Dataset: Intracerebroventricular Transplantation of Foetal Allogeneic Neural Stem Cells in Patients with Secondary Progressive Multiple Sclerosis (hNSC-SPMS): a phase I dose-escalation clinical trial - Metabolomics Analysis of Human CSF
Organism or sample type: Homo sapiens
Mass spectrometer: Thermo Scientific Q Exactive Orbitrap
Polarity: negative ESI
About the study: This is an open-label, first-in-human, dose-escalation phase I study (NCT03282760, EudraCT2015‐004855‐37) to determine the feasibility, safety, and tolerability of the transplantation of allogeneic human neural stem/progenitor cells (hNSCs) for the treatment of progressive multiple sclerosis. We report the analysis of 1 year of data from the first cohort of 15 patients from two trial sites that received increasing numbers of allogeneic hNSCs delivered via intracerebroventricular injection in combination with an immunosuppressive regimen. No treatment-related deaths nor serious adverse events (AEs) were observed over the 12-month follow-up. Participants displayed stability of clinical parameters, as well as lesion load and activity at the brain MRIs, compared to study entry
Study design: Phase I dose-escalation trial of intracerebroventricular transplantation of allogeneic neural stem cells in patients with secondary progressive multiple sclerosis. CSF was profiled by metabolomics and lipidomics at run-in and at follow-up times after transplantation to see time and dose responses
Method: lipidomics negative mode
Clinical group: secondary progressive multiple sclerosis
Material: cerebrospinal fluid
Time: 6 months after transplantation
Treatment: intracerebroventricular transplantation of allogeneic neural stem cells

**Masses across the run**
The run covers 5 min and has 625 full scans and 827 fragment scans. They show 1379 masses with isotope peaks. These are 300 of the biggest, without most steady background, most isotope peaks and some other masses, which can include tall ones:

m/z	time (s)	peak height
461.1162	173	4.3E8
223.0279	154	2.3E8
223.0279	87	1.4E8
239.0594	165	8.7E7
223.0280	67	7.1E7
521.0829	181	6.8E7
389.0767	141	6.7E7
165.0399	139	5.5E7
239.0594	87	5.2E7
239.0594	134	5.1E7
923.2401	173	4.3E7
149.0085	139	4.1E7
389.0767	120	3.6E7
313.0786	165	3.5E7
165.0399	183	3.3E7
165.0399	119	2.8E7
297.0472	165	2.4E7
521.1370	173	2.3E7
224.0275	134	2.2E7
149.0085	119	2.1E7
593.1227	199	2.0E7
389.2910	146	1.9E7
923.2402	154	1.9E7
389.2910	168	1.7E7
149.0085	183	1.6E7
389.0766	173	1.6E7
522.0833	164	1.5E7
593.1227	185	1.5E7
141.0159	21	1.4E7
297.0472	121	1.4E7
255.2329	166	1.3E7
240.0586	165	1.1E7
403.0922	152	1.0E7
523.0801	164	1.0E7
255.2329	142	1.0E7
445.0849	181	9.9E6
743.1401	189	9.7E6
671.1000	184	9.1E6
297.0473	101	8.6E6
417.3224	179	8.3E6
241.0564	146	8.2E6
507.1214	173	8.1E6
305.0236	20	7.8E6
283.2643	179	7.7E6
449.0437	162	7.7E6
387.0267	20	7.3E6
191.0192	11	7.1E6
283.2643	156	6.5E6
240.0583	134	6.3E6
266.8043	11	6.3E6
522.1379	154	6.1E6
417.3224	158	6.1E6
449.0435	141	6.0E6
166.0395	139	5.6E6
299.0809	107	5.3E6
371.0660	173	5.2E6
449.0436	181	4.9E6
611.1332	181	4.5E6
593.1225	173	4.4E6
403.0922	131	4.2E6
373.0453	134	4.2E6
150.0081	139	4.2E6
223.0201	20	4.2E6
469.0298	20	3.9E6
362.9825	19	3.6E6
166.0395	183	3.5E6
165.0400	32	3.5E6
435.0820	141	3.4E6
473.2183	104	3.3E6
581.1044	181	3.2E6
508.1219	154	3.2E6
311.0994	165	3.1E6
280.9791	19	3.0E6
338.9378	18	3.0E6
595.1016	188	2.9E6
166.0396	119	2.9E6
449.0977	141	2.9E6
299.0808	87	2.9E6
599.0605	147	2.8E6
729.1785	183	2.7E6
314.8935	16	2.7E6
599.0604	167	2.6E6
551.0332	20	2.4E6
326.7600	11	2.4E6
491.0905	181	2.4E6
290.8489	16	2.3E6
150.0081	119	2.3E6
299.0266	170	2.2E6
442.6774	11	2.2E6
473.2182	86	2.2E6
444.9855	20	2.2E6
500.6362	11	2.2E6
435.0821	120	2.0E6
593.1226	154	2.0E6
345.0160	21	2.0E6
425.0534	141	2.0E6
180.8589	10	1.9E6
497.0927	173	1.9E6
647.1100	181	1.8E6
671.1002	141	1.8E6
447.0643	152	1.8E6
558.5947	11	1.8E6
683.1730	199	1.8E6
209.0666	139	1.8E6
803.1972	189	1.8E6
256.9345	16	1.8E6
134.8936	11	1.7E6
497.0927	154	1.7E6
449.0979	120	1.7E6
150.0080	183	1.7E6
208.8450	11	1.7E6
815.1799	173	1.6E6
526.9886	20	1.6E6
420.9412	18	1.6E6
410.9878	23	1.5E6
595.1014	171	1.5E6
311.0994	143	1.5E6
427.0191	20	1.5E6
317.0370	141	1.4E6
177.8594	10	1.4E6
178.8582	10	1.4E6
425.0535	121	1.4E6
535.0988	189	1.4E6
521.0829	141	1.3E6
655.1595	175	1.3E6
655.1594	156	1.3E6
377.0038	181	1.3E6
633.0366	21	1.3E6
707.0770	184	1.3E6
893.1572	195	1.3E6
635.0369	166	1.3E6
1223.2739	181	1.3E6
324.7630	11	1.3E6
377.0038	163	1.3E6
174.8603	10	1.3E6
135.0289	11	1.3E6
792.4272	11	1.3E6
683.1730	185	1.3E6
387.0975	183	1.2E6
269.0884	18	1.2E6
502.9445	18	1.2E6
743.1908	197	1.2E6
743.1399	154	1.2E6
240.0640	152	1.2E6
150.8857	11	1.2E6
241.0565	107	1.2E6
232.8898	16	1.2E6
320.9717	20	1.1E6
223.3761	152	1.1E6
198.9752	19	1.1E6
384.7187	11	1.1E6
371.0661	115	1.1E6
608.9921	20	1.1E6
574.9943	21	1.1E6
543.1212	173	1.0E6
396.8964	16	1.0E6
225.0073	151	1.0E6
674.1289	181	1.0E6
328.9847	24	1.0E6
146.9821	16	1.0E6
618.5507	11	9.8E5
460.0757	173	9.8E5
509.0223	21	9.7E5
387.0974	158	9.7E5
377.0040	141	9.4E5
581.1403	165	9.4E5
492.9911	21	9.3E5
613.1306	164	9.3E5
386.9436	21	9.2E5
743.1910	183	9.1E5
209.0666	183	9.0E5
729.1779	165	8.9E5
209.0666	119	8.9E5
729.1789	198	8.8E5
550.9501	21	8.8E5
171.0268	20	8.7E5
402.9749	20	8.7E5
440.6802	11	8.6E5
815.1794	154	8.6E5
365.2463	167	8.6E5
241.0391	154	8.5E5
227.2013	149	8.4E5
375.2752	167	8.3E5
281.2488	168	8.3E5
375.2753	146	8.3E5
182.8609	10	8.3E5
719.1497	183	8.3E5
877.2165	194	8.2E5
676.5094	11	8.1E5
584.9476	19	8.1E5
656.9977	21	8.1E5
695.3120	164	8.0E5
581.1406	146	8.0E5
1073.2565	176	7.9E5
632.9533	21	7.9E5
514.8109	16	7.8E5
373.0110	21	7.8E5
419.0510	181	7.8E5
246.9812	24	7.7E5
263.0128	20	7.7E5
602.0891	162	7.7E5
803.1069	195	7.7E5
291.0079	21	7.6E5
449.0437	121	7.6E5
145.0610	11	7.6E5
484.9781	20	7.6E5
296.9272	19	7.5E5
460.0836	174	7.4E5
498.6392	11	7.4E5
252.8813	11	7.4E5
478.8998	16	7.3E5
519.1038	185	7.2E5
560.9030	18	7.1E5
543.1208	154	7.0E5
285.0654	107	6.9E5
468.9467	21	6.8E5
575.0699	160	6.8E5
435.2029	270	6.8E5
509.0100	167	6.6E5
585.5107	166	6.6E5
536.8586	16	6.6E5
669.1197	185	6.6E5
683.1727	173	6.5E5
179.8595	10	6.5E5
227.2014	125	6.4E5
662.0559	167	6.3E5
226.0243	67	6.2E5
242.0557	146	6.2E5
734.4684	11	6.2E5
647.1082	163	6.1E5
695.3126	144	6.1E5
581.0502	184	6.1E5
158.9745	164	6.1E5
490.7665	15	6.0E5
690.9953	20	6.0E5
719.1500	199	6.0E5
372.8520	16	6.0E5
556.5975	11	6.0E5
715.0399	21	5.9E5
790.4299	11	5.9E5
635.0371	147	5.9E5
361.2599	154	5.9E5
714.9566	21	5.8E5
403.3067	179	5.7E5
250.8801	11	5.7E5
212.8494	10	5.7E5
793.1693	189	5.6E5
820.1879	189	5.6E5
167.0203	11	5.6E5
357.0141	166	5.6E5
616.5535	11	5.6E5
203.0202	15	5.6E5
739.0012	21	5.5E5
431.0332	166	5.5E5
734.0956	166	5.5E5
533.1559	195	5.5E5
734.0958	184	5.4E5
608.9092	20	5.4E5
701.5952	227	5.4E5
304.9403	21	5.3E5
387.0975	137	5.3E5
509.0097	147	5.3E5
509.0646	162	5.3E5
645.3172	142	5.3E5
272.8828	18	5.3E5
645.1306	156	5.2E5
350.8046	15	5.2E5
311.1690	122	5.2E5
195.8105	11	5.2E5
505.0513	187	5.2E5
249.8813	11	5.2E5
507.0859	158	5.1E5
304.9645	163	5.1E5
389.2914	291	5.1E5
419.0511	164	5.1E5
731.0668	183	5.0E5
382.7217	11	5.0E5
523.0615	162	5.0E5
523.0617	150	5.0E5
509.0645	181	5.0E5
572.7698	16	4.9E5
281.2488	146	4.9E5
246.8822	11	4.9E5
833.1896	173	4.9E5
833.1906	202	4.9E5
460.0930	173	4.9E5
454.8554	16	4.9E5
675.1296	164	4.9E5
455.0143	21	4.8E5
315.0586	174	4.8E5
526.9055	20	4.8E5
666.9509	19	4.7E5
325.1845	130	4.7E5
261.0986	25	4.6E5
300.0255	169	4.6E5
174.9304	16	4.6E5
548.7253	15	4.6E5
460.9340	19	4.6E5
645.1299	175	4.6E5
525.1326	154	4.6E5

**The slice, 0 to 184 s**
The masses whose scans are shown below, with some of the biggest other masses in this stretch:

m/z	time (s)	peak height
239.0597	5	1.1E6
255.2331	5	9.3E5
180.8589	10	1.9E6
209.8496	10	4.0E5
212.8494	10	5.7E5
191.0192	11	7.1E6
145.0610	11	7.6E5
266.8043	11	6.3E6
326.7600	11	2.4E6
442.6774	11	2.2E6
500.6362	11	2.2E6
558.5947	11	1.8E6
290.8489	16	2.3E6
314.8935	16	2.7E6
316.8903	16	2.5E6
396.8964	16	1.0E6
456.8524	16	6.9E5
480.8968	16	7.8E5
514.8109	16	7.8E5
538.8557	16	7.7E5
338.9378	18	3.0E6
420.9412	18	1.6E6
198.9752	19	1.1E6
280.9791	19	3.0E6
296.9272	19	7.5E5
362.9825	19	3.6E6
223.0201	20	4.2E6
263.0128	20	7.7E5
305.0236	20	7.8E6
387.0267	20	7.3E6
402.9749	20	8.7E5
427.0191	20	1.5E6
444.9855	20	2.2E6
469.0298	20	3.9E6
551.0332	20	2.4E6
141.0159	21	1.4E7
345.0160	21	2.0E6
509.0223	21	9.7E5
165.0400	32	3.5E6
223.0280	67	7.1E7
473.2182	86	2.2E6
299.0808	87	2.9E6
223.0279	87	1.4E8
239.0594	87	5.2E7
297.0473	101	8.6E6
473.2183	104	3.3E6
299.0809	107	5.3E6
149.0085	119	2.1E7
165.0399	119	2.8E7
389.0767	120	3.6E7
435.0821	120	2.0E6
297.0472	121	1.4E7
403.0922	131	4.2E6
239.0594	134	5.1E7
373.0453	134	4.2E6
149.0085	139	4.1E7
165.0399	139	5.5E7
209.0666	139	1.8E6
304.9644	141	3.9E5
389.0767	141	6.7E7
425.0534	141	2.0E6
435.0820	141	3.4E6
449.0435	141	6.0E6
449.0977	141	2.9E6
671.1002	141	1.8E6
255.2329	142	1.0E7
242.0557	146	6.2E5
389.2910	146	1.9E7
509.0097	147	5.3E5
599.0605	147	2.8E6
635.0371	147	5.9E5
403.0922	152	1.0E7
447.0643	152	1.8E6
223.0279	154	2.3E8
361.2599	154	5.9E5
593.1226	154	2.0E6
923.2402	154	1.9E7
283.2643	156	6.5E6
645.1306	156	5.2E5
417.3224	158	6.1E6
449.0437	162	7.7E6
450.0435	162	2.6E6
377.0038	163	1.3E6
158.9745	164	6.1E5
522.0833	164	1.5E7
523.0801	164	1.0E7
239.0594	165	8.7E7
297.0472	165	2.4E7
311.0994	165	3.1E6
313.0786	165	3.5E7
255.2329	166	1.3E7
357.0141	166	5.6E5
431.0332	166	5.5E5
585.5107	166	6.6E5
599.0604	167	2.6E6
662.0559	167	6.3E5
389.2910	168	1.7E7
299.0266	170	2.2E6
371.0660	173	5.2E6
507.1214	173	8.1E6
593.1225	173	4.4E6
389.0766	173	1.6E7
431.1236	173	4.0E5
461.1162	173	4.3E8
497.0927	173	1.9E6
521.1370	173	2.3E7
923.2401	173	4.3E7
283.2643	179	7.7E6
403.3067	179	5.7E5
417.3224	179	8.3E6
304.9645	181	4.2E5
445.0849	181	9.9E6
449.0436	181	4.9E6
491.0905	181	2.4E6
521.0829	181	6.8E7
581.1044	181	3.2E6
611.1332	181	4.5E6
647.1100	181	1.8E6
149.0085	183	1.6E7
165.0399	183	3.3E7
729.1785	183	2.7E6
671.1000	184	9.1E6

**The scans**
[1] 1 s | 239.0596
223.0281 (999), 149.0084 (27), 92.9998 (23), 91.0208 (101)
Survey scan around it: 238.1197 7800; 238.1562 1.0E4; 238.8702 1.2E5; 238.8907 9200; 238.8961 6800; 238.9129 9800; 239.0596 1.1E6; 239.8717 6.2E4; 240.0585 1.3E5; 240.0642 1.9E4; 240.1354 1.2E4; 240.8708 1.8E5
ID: Ranked ion formulas (unconfirmed): C8H15O6S- 0.23; C11H12ClN2O2- 0.18. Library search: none.

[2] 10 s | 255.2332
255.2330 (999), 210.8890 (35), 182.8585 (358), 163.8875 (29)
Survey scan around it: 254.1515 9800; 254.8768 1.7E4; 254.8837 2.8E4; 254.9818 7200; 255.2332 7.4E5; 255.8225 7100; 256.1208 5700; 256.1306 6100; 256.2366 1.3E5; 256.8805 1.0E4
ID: Ion formula C16H31O2-; adduct and structure open.

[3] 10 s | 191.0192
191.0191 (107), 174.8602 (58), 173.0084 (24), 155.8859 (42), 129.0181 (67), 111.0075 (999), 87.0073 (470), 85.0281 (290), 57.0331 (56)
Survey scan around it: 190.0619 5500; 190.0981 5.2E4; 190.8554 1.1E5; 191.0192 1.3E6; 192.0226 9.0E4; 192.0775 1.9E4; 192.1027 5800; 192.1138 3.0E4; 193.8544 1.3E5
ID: Ion formula C6H7O7-; adduct and structure open. This scan alone may not settle the call.

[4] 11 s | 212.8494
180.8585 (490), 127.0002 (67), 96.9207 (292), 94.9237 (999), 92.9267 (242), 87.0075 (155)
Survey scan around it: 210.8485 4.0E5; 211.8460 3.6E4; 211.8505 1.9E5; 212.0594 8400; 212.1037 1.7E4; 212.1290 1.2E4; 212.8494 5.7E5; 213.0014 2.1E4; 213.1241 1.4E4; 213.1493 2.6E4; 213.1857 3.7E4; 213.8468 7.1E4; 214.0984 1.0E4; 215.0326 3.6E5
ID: Reads as inorganic or metal-containing ion.

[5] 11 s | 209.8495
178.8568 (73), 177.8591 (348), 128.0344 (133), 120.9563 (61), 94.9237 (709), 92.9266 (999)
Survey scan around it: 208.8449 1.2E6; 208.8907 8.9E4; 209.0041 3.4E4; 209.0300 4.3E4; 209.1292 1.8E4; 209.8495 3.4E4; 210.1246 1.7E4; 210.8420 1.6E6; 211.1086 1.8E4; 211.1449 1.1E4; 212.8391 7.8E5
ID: Reads as inorganic or metal-containing ion. The spectrum may be mixed.

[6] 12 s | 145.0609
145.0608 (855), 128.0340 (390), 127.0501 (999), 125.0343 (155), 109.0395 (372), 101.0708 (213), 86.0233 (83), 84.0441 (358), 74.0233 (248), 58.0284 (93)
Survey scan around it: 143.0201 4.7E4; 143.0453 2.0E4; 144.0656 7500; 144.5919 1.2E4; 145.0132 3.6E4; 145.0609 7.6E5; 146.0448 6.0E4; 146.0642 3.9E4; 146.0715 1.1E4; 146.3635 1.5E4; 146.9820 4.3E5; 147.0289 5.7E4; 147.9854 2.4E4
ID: Mass differences fit NH3 to 128.0340, H2O to 127.0501, 2 H2O to 109.0395, CO2 to 101.0708. No formula scored well. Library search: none.

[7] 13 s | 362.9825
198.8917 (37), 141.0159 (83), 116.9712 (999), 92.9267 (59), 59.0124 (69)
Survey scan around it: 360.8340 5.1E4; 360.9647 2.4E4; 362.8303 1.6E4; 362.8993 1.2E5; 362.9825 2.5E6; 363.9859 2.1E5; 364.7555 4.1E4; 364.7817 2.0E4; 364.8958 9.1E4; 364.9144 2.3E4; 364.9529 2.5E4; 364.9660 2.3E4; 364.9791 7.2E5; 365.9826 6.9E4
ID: Reads as salt cluster ion (C8H12O8ClNa4-).

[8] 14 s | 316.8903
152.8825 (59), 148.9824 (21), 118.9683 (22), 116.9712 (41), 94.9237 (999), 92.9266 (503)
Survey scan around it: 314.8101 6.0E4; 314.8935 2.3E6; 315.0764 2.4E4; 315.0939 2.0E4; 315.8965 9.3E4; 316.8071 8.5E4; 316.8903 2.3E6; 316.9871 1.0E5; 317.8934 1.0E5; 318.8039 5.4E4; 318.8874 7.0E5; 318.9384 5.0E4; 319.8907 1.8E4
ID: Reads as inorganic or metal-containing ion.

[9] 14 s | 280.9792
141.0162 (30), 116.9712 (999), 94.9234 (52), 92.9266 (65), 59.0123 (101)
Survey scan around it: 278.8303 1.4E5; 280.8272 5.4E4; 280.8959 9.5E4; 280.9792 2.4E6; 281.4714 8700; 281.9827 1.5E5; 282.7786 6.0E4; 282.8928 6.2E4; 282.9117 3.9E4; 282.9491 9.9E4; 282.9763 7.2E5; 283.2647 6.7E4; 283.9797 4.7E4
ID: Reads as salt cluster ion (C6H9O6ClNa3-).

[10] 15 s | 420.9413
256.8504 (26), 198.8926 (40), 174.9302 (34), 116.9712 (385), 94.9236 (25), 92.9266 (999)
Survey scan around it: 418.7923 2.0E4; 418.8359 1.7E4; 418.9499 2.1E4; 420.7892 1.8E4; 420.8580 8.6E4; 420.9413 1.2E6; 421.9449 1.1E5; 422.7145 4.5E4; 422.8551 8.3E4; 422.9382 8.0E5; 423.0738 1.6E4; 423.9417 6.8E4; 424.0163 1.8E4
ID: Reads as inorganic or metal-containing ion.

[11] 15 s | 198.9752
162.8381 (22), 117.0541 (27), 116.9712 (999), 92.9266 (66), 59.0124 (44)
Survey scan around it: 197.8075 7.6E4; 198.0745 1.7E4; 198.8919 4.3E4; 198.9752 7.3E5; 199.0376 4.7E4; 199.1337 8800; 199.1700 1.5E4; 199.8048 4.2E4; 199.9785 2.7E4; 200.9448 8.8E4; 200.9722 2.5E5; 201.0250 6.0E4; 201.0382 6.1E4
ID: Reads as inorganic or metal-containing ion.

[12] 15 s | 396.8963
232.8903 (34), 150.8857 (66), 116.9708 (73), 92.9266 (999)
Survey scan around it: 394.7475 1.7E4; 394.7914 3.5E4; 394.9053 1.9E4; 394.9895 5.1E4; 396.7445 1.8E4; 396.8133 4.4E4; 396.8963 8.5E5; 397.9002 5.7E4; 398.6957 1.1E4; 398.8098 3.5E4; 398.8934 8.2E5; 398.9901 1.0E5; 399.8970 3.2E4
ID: Reads as inorganic or metal-containing ion.

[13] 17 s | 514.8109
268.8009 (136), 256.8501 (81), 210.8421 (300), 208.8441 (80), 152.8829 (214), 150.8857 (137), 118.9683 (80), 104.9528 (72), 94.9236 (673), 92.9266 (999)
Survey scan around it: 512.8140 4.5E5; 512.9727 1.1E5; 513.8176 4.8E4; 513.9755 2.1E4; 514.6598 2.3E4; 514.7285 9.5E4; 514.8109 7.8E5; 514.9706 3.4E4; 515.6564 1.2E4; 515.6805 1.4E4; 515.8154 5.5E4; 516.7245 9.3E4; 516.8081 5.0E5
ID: Reads as inorganic or metal-containing ion.

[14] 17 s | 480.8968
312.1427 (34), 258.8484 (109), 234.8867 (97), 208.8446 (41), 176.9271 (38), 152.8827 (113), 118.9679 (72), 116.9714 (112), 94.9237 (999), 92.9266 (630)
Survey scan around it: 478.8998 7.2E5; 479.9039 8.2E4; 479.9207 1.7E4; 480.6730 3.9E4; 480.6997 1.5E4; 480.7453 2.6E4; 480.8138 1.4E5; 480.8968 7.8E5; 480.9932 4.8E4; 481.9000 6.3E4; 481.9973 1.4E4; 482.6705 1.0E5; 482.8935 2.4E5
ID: Reads as inorganic or metal-containing ion.

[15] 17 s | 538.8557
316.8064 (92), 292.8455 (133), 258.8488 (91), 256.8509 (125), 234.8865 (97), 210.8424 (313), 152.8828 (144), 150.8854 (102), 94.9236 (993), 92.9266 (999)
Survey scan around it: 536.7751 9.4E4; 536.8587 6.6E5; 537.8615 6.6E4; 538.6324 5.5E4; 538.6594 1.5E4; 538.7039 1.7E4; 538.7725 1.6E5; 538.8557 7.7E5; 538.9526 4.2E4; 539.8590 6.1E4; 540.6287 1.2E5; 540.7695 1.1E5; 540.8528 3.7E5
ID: Reads as inorganic or metal-containing ion.

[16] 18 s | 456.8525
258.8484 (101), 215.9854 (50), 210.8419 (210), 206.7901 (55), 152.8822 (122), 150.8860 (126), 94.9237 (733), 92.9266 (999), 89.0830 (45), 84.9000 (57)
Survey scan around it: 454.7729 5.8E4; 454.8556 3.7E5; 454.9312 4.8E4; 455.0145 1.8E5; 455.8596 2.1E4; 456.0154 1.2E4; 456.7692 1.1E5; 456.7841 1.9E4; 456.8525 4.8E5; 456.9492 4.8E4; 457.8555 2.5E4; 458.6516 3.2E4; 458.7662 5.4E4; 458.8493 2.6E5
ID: Reads as inorganic or metal-containing ion.

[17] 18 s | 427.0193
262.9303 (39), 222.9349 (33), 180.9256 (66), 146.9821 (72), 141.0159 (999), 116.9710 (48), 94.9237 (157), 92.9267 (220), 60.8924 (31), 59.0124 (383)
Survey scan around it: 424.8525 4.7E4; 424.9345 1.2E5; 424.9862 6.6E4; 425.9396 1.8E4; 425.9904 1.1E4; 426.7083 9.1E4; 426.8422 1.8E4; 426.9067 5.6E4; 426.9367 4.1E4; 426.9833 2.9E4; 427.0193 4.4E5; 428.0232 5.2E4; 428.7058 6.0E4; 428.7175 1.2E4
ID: Reads as salt cluster ion (C10H16O11Na5-). This scan alone may not settle the call.

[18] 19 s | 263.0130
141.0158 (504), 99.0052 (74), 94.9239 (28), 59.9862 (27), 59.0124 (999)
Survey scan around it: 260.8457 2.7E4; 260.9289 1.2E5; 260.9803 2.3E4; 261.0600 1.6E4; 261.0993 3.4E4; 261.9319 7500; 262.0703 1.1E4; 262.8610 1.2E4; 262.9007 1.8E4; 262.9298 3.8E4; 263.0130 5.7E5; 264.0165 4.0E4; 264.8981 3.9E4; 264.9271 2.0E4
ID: Reads as salt cluster ion (C6H10O7Na3-).

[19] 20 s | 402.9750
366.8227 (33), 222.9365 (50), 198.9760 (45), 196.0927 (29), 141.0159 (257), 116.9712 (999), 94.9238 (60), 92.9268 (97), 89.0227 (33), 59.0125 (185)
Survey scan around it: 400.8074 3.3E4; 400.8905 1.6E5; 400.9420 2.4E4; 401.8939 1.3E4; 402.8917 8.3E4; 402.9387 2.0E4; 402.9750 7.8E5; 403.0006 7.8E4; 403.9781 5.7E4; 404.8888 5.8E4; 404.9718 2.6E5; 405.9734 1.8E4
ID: Reads as inorganic or metal-containing ion.

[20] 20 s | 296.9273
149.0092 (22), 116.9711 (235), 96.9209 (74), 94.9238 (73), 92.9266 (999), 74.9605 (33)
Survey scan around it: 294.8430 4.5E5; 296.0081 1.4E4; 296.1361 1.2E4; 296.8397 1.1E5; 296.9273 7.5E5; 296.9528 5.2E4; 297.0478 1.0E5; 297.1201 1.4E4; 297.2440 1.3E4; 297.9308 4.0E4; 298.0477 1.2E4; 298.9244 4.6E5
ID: Reads as inorganic or metal-containing ion.

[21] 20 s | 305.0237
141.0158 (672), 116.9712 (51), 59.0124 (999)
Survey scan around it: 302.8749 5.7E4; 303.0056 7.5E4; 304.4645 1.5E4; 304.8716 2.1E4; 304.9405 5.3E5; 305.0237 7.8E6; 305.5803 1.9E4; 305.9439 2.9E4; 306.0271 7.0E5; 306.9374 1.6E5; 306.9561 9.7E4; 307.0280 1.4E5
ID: Reads as salt cluster ion (C8H12O8Na3-). This scan alone may not settle the call.

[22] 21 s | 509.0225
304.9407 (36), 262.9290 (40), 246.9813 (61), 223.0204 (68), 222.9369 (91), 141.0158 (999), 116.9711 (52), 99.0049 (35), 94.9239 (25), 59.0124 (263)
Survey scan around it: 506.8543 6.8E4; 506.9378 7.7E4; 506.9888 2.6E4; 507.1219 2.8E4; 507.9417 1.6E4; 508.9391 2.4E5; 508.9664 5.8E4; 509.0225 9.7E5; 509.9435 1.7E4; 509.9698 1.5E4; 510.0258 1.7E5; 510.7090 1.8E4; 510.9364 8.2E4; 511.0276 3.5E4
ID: Reads as salt cluster ion (C12H19O13Na6-).

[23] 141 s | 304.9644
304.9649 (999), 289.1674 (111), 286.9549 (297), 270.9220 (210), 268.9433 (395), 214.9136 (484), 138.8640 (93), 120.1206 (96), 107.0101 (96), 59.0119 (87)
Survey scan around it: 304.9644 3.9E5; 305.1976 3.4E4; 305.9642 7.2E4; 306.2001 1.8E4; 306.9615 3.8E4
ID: Reads as inorganic or metal-containing ion.

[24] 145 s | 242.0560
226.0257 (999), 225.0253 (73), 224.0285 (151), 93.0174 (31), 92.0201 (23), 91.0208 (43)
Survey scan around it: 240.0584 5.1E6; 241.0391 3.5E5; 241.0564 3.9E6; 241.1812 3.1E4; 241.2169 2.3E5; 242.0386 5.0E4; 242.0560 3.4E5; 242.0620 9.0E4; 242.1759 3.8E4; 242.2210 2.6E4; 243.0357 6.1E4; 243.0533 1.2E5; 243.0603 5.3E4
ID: Ranked ion formulas (unconfirmed): C12H8N3O3- 0.14. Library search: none.

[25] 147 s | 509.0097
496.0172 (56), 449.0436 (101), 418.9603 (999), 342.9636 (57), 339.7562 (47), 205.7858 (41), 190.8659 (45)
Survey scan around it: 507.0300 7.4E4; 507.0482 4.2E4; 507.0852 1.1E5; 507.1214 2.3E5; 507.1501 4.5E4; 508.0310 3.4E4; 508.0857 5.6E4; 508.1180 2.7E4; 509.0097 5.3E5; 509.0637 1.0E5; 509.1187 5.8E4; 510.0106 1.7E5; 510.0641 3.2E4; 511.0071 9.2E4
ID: Reads as inorganic or metal-containing ion. This scan alone may not settle the call.

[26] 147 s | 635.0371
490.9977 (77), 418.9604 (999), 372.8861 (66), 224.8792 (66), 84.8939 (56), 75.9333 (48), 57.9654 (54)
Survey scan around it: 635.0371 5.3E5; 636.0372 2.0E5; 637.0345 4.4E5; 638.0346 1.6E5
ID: Reads as inorganic or metal-containing ion.

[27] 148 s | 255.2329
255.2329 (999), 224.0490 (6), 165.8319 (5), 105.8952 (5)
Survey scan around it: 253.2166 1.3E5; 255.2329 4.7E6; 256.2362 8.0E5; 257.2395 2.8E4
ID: Ion formula C16H31O2-; adduct and structure open.

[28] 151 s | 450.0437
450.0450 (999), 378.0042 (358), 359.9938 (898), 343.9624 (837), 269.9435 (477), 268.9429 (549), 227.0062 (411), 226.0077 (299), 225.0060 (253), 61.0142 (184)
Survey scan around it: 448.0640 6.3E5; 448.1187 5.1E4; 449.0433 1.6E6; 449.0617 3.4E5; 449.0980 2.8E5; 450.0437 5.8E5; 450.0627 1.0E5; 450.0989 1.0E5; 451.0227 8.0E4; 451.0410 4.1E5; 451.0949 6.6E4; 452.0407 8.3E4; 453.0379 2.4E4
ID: Reads as inorganic or metal-containing ion.

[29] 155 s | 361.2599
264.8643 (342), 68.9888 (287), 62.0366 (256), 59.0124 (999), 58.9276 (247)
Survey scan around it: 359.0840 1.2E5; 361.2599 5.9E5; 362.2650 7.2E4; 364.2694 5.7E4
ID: Tentative composition C19H37O6-. This scan alone may not settle the call.

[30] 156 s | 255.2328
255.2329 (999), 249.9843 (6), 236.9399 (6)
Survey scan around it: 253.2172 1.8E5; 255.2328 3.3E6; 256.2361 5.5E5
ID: Tentative composition C16H31O2-. This scan alone may not settle the call.

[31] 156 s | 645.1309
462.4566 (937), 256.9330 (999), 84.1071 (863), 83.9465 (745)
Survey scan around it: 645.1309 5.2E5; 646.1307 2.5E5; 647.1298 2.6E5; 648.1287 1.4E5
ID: Tentative composition C26H29O19-. This scan alone may not settle the call. Some main peaks are unassigned, so the spectrum may be mixed.

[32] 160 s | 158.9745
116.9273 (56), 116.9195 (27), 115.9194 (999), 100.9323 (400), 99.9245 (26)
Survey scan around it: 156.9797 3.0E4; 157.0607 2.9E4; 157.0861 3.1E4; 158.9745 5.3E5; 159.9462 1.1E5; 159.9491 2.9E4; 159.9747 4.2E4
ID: Reads as inorganic or metal-containing ion.

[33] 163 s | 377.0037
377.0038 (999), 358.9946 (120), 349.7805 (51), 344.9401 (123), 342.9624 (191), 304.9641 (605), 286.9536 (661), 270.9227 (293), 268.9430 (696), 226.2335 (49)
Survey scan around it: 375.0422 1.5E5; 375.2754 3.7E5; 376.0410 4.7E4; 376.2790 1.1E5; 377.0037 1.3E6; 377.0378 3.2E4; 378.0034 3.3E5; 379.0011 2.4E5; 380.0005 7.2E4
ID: Reads as inorganic or metal-containing ion.

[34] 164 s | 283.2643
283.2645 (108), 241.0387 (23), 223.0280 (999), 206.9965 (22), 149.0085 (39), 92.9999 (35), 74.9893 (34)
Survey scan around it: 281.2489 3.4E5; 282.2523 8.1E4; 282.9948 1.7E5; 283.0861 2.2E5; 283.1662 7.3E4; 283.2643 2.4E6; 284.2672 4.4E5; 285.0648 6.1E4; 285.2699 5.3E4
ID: Tentative composition C18H35O2-. Some main peaks are unassigned, so the spectrum may be mixed.

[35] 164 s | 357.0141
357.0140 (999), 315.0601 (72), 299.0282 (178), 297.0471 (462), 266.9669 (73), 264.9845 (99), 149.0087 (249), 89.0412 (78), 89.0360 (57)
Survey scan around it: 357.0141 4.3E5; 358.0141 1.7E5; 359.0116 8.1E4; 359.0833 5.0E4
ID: No formula scored well. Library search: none.

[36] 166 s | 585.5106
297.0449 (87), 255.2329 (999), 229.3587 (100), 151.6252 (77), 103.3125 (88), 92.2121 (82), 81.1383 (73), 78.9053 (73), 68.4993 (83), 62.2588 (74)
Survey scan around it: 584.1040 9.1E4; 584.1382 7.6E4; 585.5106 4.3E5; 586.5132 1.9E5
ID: Ion formula C35H69O6-; adduct and structure open. Class: Glycerolipids.
Fragment ions: 255.2329 = C16H31O2-

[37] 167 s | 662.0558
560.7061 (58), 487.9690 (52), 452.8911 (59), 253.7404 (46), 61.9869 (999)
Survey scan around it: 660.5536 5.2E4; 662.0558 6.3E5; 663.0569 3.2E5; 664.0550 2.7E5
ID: Reads as inorganic or metal-containing ion.

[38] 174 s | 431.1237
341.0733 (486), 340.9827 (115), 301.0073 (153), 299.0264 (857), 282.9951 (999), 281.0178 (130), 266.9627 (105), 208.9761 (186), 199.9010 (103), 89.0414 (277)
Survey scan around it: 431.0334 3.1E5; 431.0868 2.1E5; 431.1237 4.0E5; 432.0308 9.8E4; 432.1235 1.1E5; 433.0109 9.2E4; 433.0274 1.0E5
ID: Reads as metal adduct ion. The spectrum may be mixed.

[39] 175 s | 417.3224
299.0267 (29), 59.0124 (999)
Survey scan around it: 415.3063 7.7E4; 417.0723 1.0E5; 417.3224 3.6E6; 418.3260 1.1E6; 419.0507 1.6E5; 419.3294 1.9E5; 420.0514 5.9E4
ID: Tentative composition C23H45O6-.

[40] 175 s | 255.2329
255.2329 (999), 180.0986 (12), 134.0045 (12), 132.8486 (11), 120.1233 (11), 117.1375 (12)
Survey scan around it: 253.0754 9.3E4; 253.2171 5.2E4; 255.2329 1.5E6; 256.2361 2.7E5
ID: Tentative composition C16H31O2-.

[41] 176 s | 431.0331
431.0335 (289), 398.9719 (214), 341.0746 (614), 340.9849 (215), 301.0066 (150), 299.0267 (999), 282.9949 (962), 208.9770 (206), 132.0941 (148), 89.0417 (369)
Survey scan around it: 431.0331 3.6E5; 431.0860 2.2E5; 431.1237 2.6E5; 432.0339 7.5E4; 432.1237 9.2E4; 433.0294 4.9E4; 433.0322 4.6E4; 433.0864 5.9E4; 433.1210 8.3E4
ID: Ranked ion formulas (unconfirmed): C13H19O12S2- 0.39; C14H15N4O8S2- 0.22. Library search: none. The spectrum may be mixed.

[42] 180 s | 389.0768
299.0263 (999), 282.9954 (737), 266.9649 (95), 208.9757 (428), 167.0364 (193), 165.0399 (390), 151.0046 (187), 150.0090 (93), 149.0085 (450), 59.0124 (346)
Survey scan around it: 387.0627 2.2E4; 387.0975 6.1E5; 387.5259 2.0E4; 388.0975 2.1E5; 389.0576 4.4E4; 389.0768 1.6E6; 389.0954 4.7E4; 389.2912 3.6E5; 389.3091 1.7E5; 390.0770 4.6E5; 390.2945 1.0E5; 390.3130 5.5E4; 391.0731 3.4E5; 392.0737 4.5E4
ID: Ranked ion formulas (unconfirmed): C13H17N4O8S- 0.32. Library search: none.

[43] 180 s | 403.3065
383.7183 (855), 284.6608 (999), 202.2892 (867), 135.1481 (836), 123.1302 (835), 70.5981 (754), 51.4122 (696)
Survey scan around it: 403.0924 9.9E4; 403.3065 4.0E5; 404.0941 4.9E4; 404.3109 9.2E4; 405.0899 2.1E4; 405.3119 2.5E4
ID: Tentative composition C22H43O6-. Some main peaks are unassigned, so the spectrum may be mixed.

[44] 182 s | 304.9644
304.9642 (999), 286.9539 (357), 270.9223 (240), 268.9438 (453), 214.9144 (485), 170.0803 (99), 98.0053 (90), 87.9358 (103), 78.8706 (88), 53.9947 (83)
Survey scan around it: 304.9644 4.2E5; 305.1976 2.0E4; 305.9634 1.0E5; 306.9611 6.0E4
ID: Reads as inorganic or metal-containing ion.

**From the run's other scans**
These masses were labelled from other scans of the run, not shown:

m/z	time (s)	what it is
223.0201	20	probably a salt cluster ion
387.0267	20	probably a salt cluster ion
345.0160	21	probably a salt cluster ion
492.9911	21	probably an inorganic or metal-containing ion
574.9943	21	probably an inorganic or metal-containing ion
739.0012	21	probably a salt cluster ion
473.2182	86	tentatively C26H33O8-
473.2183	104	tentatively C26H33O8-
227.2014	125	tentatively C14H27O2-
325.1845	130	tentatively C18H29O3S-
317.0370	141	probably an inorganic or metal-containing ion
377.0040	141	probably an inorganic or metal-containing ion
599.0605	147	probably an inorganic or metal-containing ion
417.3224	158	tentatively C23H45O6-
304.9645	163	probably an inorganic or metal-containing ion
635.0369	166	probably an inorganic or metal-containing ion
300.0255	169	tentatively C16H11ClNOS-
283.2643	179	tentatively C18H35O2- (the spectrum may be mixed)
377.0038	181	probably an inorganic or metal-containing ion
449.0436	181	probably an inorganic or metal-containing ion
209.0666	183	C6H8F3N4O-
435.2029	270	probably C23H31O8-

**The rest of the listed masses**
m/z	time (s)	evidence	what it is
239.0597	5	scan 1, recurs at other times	no label (perhaps background, or a peak's tail)
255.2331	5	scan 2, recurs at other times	probably C16H31O2- (perhaps background, or a peak's tail)
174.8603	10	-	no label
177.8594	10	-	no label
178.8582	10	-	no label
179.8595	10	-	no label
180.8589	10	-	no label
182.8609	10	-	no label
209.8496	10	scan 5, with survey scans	probably an isotope peak of 208.8450
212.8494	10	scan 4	probably an inorganic or metal-containing ion
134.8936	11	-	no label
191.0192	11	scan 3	probably C6H7O7-
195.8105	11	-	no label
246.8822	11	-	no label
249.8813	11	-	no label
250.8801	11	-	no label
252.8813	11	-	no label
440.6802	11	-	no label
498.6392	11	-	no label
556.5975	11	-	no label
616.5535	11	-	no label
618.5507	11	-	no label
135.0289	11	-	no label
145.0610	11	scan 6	no label
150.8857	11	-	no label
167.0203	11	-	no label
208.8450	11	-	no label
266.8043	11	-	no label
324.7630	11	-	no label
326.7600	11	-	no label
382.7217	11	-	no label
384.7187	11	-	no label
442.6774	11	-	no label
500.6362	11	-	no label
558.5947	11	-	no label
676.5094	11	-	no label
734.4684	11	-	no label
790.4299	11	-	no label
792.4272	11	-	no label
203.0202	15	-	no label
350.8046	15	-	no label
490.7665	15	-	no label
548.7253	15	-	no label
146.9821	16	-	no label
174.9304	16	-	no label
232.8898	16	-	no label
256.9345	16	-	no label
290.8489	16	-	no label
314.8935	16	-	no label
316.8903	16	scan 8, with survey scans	probably an isotope peak of 314.8935
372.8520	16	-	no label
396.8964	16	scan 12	probably an inorganic or metal-containing ion
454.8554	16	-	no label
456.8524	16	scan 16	probably an inorganic or metal-containing ion
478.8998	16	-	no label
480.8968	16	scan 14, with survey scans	probably an isotope peak of 478.8998
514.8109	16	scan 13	probably an inorganic or metal-containing ion
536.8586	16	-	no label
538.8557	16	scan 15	probably an inorganic or metal-containing ion
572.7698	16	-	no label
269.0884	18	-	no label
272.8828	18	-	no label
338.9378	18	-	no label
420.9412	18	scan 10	probably an inorganic or metal-containing ion
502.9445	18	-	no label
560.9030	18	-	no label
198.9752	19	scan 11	probably an inorganic or metal-containing ion
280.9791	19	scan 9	probably a salt cluster ion
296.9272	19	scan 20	probably an inorganic or metal-containing ion
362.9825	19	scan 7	probably a salt cluster ion
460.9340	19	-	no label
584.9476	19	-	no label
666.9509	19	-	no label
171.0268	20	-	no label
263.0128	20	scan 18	probably a salt cluster ion
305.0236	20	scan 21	probably a salt cluster ion
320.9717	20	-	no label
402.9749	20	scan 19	probably an inorganic or metal-containing ion
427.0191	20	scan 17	probably a salt cluster ion
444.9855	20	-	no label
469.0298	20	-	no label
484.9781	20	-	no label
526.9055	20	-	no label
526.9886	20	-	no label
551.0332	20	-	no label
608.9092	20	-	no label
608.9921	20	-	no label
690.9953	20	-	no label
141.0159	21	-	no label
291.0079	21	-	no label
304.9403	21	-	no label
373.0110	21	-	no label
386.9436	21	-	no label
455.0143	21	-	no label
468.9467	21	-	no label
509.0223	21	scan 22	probably a salt cluster ion
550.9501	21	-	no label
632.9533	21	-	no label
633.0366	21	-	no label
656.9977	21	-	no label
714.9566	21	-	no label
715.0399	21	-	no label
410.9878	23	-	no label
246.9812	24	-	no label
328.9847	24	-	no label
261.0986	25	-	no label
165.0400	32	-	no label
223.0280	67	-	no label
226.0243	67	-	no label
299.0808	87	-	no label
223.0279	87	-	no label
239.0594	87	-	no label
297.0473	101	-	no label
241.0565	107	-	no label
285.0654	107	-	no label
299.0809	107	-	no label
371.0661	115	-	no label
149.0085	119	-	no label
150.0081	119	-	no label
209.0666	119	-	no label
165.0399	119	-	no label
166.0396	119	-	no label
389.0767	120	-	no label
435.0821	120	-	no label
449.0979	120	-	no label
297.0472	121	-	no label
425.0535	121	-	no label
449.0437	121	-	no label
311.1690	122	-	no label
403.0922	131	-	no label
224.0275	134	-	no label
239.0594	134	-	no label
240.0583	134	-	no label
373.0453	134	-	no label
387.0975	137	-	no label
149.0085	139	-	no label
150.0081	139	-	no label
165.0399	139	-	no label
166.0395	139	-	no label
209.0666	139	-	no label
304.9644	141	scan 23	probably an inorganic or metal-containing ion
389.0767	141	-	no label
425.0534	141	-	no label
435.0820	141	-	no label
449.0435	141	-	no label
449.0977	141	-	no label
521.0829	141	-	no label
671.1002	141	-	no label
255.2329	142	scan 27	probably C16H31O2-
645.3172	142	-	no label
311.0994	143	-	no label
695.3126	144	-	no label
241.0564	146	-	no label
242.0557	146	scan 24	no label
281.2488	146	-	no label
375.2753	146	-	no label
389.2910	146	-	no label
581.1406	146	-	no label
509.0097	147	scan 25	probably an inorganic or metal-containing ion
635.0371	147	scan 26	probably an inorganic or metal-containing ion
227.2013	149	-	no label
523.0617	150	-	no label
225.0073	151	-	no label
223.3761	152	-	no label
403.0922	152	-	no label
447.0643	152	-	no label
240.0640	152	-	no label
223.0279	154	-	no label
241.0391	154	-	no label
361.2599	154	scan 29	tentatively C19H37O6-
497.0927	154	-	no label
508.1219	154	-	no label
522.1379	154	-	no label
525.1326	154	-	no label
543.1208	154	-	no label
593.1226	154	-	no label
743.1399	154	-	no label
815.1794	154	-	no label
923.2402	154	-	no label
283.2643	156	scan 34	tentatively C18H35O2- (the spectrum may be mixed)
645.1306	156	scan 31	tentatively C26H29O19- (the spectrum may be mixed)
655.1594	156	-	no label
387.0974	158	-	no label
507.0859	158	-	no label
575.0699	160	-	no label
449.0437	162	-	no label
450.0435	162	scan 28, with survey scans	probably an isotope peak of 449.0437
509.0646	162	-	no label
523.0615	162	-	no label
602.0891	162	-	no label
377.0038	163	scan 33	probably an inorganic or metal-containing ion
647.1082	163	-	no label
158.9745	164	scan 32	probably an inorganic or metal-containing ion
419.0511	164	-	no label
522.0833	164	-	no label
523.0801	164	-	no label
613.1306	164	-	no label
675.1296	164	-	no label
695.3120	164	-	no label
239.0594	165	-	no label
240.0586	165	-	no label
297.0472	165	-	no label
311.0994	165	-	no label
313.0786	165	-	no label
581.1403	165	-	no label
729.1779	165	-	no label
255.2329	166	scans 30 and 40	tentatively C16H31O2-
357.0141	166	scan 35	no label
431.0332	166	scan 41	no label
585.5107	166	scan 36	C35H69O6-
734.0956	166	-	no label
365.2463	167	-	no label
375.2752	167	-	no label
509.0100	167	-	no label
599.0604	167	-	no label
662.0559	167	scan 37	probably an inorganic or metal-containing ion
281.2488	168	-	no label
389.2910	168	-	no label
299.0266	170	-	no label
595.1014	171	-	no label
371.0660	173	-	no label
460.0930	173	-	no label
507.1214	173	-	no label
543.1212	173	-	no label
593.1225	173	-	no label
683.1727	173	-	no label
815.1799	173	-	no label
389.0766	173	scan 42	no label
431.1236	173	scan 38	probably a metal adduct ion
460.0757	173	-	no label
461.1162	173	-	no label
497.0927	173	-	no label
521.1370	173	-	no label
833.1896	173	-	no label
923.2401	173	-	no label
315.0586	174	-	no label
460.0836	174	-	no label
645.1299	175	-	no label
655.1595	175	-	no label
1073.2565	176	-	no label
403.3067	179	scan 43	tentatively C22H43O6- (the spectrum may be mixed)
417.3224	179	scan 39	tentatively C23H45O6-
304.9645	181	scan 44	probably an inorganic or metal-containing ion
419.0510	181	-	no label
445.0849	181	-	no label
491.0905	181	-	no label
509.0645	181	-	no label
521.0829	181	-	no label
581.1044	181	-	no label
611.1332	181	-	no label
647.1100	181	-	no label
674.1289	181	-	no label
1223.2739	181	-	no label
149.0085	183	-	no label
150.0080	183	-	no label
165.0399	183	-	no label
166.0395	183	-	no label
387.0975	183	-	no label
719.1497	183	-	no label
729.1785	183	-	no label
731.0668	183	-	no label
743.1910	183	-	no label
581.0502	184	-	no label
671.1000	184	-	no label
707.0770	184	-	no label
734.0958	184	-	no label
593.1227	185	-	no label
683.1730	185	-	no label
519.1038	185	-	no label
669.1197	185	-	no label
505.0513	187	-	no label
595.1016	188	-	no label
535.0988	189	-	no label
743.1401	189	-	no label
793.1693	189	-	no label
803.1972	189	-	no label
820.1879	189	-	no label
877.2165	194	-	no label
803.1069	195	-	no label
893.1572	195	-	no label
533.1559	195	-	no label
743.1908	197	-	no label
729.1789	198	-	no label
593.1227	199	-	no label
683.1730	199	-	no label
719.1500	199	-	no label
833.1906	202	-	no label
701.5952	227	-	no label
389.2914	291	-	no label